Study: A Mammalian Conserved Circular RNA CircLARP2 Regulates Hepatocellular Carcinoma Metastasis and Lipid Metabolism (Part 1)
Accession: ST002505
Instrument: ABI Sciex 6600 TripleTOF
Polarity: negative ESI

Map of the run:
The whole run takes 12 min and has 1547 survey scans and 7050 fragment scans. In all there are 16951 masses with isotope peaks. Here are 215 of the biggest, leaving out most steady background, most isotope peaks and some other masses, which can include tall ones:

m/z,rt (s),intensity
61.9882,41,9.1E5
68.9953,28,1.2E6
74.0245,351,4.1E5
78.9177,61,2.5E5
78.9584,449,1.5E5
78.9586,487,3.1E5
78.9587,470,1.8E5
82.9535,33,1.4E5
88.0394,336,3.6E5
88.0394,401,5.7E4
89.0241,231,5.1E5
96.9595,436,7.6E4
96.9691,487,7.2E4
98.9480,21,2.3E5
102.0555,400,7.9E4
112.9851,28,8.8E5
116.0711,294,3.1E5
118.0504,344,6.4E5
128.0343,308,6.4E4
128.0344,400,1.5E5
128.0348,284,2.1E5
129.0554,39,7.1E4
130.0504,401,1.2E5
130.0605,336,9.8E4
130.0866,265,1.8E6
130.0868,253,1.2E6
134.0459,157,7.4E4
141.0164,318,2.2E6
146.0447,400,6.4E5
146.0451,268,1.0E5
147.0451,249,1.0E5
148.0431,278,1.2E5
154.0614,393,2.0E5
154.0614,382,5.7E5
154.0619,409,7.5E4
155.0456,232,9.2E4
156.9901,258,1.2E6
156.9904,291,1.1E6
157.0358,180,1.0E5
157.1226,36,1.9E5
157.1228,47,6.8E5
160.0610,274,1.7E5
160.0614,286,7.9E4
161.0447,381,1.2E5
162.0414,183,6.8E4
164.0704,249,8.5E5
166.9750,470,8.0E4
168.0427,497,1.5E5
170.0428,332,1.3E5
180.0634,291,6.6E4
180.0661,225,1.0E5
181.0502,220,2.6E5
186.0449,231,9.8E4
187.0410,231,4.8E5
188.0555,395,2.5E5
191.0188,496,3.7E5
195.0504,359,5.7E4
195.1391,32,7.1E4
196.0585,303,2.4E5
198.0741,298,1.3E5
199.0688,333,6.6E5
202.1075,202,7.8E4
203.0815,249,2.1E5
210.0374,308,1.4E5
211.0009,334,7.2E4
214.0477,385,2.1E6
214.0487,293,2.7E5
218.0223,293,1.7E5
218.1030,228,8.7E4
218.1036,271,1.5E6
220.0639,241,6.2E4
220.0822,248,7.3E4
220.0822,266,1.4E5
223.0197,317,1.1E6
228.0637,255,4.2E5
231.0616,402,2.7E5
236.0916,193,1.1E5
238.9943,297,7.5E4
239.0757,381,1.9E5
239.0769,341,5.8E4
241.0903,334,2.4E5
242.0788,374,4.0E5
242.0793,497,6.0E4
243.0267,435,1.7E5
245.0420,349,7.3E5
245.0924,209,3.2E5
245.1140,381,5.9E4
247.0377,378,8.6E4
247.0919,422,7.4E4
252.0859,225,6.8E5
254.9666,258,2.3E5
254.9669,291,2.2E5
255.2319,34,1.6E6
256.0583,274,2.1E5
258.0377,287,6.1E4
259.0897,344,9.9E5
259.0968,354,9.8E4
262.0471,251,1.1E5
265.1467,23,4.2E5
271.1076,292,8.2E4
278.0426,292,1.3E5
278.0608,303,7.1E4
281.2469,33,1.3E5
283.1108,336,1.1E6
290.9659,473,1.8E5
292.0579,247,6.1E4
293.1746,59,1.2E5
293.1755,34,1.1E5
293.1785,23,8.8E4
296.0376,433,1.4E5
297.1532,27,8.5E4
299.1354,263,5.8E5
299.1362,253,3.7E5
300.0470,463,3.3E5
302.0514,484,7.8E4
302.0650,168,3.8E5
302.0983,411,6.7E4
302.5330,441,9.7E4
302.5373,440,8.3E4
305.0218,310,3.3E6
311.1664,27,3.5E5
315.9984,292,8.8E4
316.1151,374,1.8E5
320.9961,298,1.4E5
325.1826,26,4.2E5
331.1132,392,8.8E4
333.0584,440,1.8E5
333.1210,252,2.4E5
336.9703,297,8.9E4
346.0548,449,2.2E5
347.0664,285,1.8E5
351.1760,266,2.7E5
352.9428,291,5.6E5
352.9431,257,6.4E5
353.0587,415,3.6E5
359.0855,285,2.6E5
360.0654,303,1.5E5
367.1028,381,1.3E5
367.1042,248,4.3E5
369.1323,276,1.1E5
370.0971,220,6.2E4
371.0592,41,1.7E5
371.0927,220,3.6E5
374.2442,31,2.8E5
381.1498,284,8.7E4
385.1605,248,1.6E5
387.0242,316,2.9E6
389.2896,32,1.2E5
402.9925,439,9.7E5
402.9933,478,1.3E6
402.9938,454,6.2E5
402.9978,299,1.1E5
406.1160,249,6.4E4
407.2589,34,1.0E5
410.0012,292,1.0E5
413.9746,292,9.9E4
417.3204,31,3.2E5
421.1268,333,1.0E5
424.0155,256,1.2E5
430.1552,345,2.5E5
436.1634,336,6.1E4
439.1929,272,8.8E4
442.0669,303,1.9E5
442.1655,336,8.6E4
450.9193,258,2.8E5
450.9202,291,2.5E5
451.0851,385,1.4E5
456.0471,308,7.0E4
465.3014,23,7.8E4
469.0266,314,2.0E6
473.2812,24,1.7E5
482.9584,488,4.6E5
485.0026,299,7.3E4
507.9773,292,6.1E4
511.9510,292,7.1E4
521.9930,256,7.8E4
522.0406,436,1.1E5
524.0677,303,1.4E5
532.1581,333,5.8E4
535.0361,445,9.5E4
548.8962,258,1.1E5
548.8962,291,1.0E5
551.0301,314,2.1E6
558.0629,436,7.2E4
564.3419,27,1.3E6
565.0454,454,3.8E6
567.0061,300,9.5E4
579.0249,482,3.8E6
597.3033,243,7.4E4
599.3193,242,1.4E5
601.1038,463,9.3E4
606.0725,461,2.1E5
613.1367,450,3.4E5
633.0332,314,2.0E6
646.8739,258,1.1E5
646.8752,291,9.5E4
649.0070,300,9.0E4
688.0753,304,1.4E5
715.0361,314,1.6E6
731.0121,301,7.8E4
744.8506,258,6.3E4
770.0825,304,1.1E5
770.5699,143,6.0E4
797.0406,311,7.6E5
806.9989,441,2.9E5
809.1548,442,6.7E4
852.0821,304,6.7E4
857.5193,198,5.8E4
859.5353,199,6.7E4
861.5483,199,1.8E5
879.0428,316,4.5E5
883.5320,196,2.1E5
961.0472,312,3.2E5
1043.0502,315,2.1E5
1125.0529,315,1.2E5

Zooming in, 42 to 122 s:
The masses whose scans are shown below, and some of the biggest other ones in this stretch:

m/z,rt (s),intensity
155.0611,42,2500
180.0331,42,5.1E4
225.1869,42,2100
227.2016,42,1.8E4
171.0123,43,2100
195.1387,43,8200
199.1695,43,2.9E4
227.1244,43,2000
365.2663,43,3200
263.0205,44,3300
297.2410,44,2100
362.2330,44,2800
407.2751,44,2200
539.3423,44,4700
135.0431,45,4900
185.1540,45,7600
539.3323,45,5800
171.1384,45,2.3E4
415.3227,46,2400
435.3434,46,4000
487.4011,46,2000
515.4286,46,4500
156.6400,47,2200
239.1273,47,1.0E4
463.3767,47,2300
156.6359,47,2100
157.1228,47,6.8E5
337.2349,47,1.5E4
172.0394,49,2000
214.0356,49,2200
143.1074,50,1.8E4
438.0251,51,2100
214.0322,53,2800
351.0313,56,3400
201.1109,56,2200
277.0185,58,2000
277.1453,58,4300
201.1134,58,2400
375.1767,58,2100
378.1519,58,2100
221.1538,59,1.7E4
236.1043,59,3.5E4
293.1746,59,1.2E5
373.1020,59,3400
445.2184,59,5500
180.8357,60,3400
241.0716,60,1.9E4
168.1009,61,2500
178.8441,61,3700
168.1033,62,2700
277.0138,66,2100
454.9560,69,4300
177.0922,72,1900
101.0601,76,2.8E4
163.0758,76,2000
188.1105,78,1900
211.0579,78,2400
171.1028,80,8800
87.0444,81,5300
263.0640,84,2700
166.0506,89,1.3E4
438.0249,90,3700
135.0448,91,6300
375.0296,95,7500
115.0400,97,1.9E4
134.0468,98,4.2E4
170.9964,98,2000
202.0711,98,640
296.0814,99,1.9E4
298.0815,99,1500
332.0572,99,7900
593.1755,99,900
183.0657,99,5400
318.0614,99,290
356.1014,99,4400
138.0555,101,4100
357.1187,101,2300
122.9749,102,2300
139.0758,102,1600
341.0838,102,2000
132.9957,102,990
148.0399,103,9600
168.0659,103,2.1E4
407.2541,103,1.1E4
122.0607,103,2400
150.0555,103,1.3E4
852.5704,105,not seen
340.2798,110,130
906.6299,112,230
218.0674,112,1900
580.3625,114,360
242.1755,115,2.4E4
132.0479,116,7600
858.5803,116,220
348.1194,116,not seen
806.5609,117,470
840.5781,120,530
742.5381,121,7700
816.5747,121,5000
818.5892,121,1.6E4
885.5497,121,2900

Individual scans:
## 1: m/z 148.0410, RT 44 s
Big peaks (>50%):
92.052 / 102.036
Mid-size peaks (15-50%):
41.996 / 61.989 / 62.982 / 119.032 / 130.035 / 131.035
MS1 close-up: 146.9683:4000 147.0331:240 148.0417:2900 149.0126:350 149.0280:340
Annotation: Ion formula C8H6NO2-; adduct and structure open. Some main peaks are unassigned, so the spectrum may be mixed.

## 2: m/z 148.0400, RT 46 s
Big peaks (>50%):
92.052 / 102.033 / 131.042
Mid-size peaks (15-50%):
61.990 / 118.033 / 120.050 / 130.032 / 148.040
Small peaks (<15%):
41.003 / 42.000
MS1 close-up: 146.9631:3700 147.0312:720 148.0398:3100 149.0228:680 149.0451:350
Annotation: Ion formula C8H6NO2-; adduct and structure open. Some main peaks are unassigned, so the spectrum may be mixed.

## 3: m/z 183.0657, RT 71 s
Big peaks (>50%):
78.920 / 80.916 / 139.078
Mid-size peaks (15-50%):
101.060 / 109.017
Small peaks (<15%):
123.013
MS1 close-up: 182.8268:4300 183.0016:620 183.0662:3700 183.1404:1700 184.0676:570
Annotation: Tentative composition C9H11O4-. This spectrum alone may not be enough to confirm it. Some main peaks are unassigned, so the spectrum may be mixed. The spectrum may be mixed.

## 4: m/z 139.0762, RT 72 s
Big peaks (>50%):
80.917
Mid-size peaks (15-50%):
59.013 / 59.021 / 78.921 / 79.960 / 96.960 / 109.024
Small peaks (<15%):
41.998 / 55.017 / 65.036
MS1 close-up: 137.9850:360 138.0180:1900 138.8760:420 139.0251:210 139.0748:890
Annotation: Likely formula C8H12O2 ([M-H]-, ion C8H11O2-). Some main peaks are unassigned, so the spectrum may be mixed. The spectrum may be mixed.

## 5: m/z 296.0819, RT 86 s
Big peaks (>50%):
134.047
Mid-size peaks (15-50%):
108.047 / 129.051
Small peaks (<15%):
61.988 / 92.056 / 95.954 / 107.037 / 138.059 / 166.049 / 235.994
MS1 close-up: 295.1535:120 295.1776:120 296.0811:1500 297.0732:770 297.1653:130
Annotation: Ion formula C11H14N5O3S-; adduct and structure open. (p = 1.00).
Peaks:
  134.047 = C5H4N5- (C6H10O3S lost)
  108.047 = C6H6NO- (C5H8N4O2S lost)
  107.037 = C4H3N4- (C7H11NO3S lost)

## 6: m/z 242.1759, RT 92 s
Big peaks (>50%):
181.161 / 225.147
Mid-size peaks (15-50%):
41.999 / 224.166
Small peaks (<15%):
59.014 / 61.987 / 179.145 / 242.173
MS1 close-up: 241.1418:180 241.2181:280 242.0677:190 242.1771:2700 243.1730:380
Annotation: Ion formula C13H24NO3-; adduct and structure open. (p = 1.00). Likely class: Fatty Acyls.
Peaks:
  225.147 = C13H21O3- (NH3 lost)
  224.166 = C13H22NO2- (H2O lost)
  179.145 = C12H19O- (CH5NO2 lost)
  59.014 = C2H3O2- (C11H21NO lost)
  41.999 = CNO-

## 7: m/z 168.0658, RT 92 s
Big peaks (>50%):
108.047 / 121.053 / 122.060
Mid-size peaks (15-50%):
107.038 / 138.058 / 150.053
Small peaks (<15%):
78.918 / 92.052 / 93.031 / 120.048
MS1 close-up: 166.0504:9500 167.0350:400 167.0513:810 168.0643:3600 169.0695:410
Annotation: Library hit: pyridoxine; C8H11NO3; [M-H]-; Cc1ncc(CO)c(CO)c1O. Compound class: Organoheterocyclic compounds / Pyridines and derivatives.
Peaks:
  122.060 = C7H8NO- (CH2O2 lost)
  108.047 = C6H6NO- (C2H4O2 lost)

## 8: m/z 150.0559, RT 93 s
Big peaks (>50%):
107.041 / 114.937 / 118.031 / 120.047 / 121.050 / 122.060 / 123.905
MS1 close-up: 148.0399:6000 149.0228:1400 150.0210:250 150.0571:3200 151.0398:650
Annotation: Ion formula C8H8NO2-; adduct and structure open. This scan alone may not settle the call. Some main peaks are unassigned, so the spectrum may be mixed.

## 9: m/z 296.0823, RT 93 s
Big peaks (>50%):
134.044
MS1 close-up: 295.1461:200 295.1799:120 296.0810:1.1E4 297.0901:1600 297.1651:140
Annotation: [M-H]- of C11H15N5O3S; best candidate, uncertain: 5'-methylthioadenosine, CSCC1OC(n2cnc3c(N)ncnc32)C(O)C1O. (p = 0.52).
Candidates for C11H15N5O3S [M-H]-, with the chance of each:
  5'-methylthioadenosine, CSCC1OC(n2cnc3c(N)ncnc32)C(O)C1O: 0.52
  none of these: 0.48

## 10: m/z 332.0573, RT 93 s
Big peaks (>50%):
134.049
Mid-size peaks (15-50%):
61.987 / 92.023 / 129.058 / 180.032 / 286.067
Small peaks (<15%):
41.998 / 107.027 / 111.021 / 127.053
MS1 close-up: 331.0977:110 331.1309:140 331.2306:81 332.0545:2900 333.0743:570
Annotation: Appears at about the same time as scan 9, and the two masses fit one molecule, C11H15N5O3S, as [M-H]- there and [M+Cl]- here. That would make the ion C11H15ClN5O3S-.
Peaks:
  134.049 = C4H9ClN3- (C7H6N2O3S lost)
  111.021 = C3H8ClO2-
  107.027 = C4H8ClO-
  41.998 = CNO-

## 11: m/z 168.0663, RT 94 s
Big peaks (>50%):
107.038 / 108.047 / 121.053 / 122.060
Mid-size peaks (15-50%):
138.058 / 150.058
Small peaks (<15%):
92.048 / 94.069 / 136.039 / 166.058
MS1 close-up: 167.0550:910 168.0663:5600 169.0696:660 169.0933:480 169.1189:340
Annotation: Neutral formula C8H11NO3 ([M-H]-); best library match pyridoxine, SMILES C(O)c1cnc(C)c(O)c1CO. Class: Organoheterocyclic compounds > Pyridines and derivatives.
Peaks:
  136.039 = C7H6NO2- (CH4O lost)
  122.060 = C7H8NO- (CH2O2 lost)
  108.047 = C6H6NO- (C2H4O2 lost)

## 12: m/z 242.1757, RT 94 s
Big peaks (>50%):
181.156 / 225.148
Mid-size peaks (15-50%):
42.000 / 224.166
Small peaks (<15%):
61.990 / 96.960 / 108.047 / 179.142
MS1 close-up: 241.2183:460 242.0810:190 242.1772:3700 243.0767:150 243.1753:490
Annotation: Ion formula C13H24NO3-; adduct and structure open.

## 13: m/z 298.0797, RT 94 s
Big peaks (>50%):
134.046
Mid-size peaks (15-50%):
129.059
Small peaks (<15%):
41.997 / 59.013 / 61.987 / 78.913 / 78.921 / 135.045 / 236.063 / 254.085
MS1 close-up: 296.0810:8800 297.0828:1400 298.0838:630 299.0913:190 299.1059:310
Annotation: No annotation.

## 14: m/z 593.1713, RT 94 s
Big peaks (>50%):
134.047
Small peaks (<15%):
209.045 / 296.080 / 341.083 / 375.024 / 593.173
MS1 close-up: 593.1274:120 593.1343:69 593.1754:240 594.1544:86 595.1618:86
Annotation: Ion formula C22H29N10O6S2-; adduct and structure open. Another ion of the same compound would help confirm this. (p = 0.94)

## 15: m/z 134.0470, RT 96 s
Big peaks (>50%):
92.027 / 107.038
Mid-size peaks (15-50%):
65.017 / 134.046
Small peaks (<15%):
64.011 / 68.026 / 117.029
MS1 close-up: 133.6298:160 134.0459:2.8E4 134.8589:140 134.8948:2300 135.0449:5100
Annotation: Level 2: Adenine | C5H5N5 | [M-H]- | Nc1ncnc2[nH]cnc12. (Organoheterocyclic compounds / Imidazopyrimidines).
Peaks:
  134.046 = C5H4N5- (precursor)
  92.027 = C4H2N3- (CH2N2 lost)

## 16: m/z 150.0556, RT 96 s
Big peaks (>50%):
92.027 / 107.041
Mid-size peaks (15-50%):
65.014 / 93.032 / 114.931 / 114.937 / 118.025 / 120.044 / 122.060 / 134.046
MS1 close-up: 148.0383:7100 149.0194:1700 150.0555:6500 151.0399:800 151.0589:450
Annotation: Likely formula C8H9NO2 ([M-H]-, ion C8H8NO2-). Some main peaks are unassigned, so the spectrum may be mixed.

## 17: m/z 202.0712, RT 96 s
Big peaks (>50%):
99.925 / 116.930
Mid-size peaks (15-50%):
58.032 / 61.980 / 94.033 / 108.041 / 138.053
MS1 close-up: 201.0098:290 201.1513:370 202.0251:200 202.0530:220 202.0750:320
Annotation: Tentative composition C8H12NO5-. This scan alone may not settle the call. Some main peaks are unassigned, so the spectrum may be mixed.

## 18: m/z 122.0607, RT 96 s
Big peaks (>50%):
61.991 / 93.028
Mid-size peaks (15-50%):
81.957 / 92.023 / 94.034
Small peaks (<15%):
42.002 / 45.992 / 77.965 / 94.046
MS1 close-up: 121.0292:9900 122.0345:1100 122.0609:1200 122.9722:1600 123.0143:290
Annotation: Appears at about the same time as scan 7, whose fragments include this mass, so it may be a piece broken off in the ion source. Going by this scan only: Ion formula C7H8NO-; adduct and structure open. Possibly formed in the source. Some main peaks are unassigned, so the spectrum may be mixed. The spectrum may be mixed.

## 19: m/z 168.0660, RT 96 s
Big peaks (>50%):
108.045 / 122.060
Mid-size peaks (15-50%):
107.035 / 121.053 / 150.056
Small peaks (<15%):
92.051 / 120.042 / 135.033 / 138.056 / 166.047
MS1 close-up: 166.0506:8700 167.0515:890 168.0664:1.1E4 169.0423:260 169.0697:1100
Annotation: C8H11NO3, seen as [M-H]-. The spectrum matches pyridoxine, Cc1ncc(CO)c(CO)c1O (MSI level 2). (Organoheterocyclic compounds / Pyridines and derivatives).
Peaks:
  150.056 = C8H8NO2- (H2O lost)
  138.056 = C7H8NO2- (CH2O lost)
  122.060 = C7H8NO- (CH2O2 lost)
  108.045 = C6H6NO- (C2H4O2 lost)
  92.051 = C6H6N- (C2H4O3 lost)

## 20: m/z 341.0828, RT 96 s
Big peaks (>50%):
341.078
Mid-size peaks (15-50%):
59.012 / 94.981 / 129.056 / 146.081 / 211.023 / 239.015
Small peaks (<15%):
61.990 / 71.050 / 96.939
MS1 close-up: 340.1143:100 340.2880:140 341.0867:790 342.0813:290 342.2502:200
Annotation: Low-mass fragments fit 146.081 C6H12NO3-.

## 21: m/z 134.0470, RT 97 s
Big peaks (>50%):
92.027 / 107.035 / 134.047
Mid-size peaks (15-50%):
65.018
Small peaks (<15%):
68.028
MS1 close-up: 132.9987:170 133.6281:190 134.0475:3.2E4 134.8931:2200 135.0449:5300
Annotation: Neutral formula C5H5N5 ([M-H]-); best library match Adenine, SMILES Nc1ncnc2[nH]cnc12. Belongs to Organoheterocyclic compounds > Imidazopyrimidines.
Peaks:
  134.047 = C5H4N5- (precursor)
  107.035 = C4H3N4- (HCN lost)
  92.027 = C4H2N3- (CH2N2 lost)

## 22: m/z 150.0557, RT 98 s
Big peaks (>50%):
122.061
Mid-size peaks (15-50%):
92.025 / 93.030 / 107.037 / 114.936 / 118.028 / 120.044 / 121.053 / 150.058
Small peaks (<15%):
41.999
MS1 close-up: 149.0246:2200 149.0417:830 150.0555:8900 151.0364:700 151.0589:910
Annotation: Appears at about the same time as scan 19, which has this ion among its fragments, so it may be a piece broken off in the ion source. Going by this scan only: Likely formula C8H9NO2 ([M-H]-, ion C8H8NO2-). (p = 0.83).
Peaks:
  122.061 = C7H8NO- (CO lost)
  120.044 = C7H6NO- (CH2O lost)
  41.999 = CNO- (C7H8O lost)

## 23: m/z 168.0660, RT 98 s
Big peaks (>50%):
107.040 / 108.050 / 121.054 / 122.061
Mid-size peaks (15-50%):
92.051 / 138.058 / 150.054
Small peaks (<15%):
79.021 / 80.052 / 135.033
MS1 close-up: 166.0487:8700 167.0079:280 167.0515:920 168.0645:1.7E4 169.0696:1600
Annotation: Ion formula C8H10NO3-; adduct and structure open. Another ion of the same compound would help confirm this.

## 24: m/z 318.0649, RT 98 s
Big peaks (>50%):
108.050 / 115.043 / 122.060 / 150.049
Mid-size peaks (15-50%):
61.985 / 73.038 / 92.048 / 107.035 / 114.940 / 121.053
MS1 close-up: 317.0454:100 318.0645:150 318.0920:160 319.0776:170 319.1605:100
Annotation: Appears at about the same time as scan 9, and together they fit one molecule, C11H15N5O3S, as [M-H]- there and [M+Na-2H]- here. [M+Na-2H]- of C11H15N5O3S; probably 5'-methylthioadenosine, CSCC1OC(n2cnc3c(N)ncnc32)C(O)C1O or a near isomer. Another ion of the same compound would help confirm this. (p = 0.73) The spectrum may be mixed.
Peaks:
  108.050 = C3H10NOS-
  92.048 = C4H7NNa-

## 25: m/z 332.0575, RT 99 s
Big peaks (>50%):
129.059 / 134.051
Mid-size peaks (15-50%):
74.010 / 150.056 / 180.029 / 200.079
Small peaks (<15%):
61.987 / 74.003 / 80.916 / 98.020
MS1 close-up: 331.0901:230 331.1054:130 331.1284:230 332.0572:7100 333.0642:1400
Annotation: Appears at about the same time as scan 24, and together they fit one molecule, C11H15N5O3S, as [M+Na-2H]- there and [M+Cl]- here. The ion is then C11H15ClN5O3S-.
Peaks:
  200.079 = C6H10N5O3- (C5H5ClS lost)

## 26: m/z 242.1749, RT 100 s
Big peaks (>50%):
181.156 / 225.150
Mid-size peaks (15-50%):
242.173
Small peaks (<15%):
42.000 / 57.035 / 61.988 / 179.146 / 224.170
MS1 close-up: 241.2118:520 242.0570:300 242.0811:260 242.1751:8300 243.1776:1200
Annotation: Ion formula C13H24NO3-; adduct and structure open. This scan alone may not settle the call.

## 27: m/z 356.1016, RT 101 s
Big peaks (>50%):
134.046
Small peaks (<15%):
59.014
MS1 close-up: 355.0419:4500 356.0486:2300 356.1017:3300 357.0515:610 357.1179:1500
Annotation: Elutes with scan 24, and the two masses fit one molecule, C11H15N5O3S, as [M+Na-2H]- there and [M+CH3COO]- here. Likely 5'-methylthioadenosine, CSCC1OC(n2cnc3c(N)ncnc32)C(O)C1O (C11H15N5O3S, [M+CH3COO]-). (p = 0.81).
Peaks:
  134.046 = C4H8NO4-
  59.014 = C2H3O2-
Candidates for C11H15N5O3S [M+CH3COO]-, with the chance of each:
  5'-methylthioadenosine, CSCC1OC(n2cnc3c(N)ncnc32)C(O)C1O: 0.81
  none of these: 0.19

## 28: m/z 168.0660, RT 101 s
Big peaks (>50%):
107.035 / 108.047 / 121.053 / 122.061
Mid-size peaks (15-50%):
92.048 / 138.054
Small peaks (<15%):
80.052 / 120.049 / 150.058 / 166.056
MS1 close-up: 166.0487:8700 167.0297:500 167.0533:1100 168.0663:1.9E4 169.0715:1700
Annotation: Ion formula C8H10NO3-; adduct and structure open. Another ion of the same compound would help confirm this. (p = 0.96).
Peaks:
  122.061 = C7H8NO- (CH2O2 lost)
  108.047 = C6H6NO- (C2H4O2 lost)

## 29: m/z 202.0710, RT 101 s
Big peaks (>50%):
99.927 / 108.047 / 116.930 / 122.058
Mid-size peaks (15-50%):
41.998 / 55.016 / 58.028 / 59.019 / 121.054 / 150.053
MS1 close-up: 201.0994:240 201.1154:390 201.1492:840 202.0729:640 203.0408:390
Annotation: Tentative composition C8H12NO5-. Some main peaks are unassigned, so the spectrum may be mixed. The spectrum may be mixed.

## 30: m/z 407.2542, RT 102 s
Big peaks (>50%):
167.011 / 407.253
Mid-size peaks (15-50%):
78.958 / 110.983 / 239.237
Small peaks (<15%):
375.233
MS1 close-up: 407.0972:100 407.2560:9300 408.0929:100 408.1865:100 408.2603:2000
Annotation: Ion formula C20H40O6P-; adduct and structure open. (p = 0.95).
Peaks:
  407.253 = C20H40O6P- (precursor)
  375.233 = C19H36O5P- (CH4O lost)
  239.237 = C16H31O- (C4H9O5P lost)
  167.011 = C4H8O5P-
  78.958 = O3P-

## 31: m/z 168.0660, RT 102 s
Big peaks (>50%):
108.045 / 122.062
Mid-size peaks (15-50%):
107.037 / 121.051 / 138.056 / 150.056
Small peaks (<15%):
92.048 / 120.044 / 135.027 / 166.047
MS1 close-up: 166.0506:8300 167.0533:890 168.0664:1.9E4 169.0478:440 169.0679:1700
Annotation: Putatively pyridoxine (C8H11NO3, [M-H]-): Cc1ncc(CO)c(CO)c1O. Class: Pyridines and derivatives.
Peaks:
  150.056 = C8H8NO2- (H2O lost)
  138.056 = C7H8NO2- (CH2O lost)
  122.062 = C7H8NO- (CH2O2 lost)
  120.044 = C7H6NO- (CH4O2 lost)
  108.045 = C6H6NO- (C2H4O2 lost)

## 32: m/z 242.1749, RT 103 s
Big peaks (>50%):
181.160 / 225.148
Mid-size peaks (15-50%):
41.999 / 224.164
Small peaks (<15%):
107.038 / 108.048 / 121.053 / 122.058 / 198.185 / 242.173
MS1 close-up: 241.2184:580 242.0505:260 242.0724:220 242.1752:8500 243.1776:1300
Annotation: Likely formula C13H25NO3 ([M-H]-, ion C13H24NO3-). (p = 0.95). Likely class: Fatty Acyls.
Peaks:
  242.173 = C13H24NO3- (precursor)
  225.148 = C13H21O3- (NH3 lost)
  224.164 = C13H22NO2- (H2O lost)
  198.185 = C12H24NO- (CO2 lost)
  181.160 = C12H21O- (CH3NO2 lost)
  41.999 = CNO-
Candidates for C13H25NO3 [M-H]-, with the chance of each:
  13-amino-13-oxotridecanoic acid, NC(=O)CCCCCCCCCCCC(=O)O (in silico): 0.17
  none of these: 0.83

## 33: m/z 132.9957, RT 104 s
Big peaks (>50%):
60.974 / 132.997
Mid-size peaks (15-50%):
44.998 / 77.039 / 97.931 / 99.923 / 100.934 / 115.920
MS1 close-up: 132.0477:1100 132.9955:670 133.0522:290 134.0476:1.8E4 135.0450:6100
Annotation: Reads as inorganic or metal-containing ion. (p = 0.65) The spectrum may be mixed.

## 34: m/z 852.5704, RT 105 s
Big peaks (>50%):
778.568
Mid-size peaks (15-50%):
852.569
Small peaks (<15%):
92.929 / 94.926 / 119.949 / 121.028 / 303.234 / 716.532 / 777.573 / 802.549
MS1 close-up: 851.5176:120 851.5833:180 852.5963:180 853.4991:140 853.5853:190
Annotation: A weak lead: PC 38:5, C46H82NO8P, [M+HCOO]-. (p = 0.58).
Peaks:
  852.569 = C47H83NO10P- (precursor)
  778.568 = C45H81NO7P- (C2H2O3 lost)
  303.234 = C20H31O2-
  121.028 = C7H5O2-

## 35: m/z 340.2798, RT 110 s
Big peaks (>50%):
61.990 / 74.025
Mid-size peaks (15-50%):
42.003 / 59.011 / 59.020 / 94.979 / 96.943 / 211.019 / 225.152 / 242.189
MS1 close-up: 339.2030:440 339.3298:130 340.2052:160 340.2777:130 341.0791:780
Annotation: Low-mass fragments fit 74.025 C2H4NO2-. Possible markers: 74.025 (glycinate). The spectrum may be mixed.

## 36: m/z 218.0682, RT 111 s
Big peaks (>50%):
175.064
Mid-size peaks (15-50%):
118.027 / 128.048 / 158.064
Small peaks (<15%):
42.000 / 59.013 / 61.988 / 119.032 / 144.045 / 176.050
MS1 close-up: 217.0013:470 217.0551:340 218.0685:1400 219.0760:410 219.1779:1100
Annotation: Tentative composition C9H8N5O2-.

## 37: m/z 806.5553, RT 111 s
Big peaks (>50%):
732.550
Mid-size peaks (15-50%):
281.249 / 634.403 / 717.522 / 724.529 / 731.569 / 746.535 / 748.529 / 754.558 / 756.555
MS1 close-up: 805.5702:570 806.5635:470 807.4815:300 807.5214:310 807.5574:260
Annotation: Tentative composition C42H81NO11P-. (p = 0.83).
Peaks:
  746.535 = C40H77NO9P- (C2H4O2 lost)
  732.550 = C40H79NO8P- (C2H2O3 lost)
  724.529 = C41H75NO7P-
  281.249 = C18H33O2-

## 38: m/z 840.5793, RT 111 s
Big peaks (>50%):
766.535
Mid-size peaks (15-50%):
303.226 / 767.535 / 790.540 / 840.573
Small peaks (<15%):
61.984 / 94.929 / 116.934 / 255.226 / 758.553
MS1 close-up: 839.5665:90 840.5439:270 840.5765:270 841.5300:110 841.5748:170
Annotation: Likely formula C44H80NO8P ([M+CH3COO]-, ion C46H83NO10P-). (p = 0.77) Likely class: Glycerophospholipids. The spectrum may be mixed.
Peaks:
  840.573 = C46H83NO10P- (precursor)
  766.535 = C43H77NO8P- (C3H6O2 lost)

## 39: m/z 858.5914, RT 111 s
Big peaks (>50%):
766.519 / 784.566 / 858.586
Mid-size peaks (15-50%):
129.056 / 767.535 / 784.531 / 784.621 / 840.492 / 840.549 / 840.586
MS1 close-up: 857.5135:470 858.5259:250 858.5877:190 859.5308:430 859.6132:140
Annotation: Losses from the precursor: H2O to 840.586. The spectrum may be mixed.

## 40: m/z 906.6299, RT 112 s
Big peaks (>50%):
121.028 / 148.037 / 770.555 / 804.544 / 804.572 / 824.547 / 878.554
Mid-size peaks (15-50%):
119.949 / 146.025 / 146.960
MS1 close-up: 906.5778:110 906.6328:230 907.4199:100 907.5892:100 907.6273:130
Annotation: Tentative composition C51H89NO10P-. This scan alone may not settle the call. (p = 0.73).
Peaks:
  824.547 = C45H79NO10P- (C6H10 lost)
  121.028 = C7H5O2-

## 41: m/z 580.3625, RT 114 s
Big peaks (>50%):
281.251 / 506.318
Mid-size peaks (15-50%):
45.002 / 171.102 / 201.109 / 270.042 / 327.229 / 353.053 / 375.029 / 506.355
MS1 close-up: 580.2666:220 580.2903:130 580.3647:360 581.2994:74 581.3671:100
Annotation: Tentative composition C28H55NO9P-. This scan alone may not settle the call. The spectrum may be mixed.

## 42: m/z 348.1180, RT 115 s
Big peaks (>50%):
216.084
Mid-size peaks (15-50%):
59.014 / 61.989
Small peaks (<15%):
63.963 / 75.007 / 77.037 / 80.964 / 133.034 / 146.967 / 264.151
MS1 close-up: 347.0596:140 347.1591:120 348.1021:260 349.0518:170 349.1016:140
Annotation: Tentative composition C16H18N3O6-. This scan alone may not settle the call. Some main peaks are unassigned, so the spectrum may be mixed.

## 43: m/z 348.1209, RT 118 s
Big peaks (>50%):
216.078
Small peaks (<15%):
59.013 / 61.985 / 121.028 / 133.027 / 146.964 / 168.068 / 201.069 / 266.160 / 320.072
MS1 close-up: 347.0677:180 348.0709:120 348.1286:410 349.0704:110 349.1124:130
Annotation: Tentative composition C16H18N3O6-. This scan alone may not settle the call. (p = 0.81).
Peaks:
  216.078 = C11H10N3O2- (C5H8O4 lost)
  168.068 = C8H10NO3- (C8H8N2O3 lost)
  59.013 = C2H3O2-

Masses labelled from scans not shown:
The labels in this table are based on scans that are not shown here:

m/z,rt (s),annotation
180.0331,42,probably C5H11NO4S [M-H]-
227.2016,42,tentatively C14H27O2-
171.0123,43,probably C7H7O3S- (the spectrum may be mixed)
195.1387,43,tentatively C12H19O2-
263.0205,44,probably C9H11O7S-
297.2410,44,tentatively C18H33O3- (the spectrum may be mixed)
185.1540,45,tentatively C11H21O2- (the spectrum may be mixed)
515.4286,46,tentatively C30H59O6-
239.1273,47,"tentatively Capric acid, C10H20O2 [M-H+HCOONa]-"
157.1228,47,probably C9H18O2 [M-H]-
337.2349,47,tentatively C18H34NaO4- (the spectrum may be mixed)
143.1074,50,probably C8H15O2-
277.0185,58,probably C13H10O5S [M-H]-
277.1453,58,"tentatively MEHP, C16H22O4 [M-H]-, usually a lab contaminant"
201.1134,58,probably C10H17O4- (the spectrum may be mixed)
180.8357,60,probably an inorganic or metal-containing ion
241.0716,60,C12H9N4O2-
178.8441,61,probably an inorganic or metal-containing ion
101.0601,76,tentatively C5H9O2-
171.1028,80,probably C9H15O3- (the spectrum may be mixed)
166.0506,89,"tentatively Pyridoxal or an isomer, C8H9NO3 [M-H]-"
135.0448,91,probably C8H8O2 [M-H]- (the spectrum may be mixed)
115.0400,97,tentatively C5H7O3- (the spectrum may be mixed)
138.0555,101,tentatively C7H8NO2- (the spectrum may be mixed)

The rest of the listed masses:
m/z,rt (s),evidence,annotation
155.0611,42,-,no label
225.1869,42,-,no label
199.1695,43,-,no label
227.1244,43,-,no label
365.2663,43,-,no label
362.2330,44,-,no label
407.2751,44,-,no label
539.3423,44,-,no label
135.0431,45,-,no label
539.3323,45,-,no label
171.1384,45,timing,probably [M-H]- of the molecule that gives 239.1273 (tentatively Capric acid)
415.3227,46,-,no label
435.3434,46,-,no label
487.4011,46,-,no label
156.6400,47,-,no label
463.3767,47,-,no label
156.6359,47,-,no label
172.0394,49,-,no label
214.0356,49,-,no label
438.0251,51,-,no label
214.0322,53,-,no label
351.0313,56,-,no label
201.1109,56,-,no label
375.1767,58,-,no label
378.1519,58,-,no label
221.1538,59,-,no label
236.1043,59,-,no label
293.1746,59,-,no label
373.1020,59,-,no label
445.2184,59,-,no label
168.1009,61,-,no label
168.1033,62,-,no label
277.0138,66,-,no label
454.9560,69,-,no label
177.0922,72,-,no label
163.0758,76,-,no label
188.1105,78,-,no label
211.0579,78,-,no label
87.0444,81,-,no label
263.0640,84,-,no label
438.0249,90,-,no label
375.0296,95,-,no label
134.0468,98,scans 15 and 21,"putatively Adenine, C5H5N5 [M-H]-"
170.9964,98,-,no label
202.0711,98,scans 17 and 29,tentatively C8H12NO5- (the spectrum may be mixed)
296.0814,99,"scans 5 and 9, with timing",probably [M-H]- of the molecule that gives 356.1014 (likely 5'-methylthioadenosine)
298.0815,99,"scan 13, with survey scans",probably an isotope peak of 296.0814
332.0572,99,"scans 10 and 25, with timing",probably [M+Cl]- of the molecule that gives 356.1014 (likely 5'-methylthioadenosine)
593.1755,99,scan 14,probably C22H29N10O6S2-
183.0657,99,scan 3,tentatively C9H11O4- (the spectrum may be mixed)
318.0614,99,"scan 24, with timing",probably [M+Na-2H]- of the molecule that gives 356.1014 (likely 5'-methylthioadenosine)
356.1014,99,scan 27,"likely 5'-methylthioadenosine, C11H15N5O3S [M+CH3COO]-"
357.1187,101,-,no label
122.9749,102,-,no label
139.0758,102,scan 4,probably C8H12O2 [M-H]- (the spectrum may be mixed)
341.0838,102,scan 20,no label
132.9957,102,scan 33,probably an inorganic or metal-containing ion
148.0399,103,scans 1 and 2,probably C8H6NO2- (the spectrum may be mixed)
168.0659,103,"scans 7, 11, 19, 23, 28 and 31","putatively pyridoxine, C8H11NO3 [M-H]-"
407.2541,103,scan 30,C20H40O6P-
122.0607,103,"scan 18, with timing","C7H8NO-, probably an in-source fragment of the molecule that gives 168.0659 (putatively pyridoxine)"
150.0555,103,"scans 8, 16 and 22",probably C8H9NO2 [M-H]- (the spectrum may be mixed)
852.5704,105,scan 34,"tentatively PC 38:5, C46H82NO8P [M+HCOO]- (not in the survey scan, so doubtful)"
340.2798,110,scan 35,no label
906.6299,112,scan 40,tentatively C51H89NO10P-
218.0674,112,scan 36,tentatively C9H8N5O2-
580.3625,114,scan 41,tentatively C28H55NO9P- (the spectrum may be mixed)
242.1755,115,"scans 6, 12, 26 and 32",probably C13H25NO3 [M-H]-
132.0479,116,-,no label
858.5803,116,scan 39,no label
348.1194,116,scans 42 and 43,"tentatively C16H18N3O6- (the spectrum may be mixed) (not in the survey scan, so doubtful)"
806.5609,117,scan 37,tentatively C42H81NO11P-
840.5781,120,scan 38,probably C44H80NO8P [M+CH3COO]- (the spectrum may be mixed)
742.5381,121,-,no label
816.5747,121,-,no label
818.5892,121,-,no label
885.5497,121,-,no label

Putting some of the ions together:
- At 47 s, 2 masses probably come from one molecule, tentatively Capric acid (C10H20O2): 239.1273 [M-H+HCOONa]- and 171.1384 [M-H]-.
- At 99 s, 4 masses probably come from one molecule, likely 5'-methylthioadenosine (C11H15N5O3S): 356.1014 [M+CH3COO]-, 296.0814 [M-H]-, 332.0572 [M+Cl]- and 318.0614 [M+Na-2H]-.
- At 103 s, 2 masses probably come from one molecule, putatively pyridoxine (C8H11NO3): 168.0659 [M-H]- and 122.0607 fragment.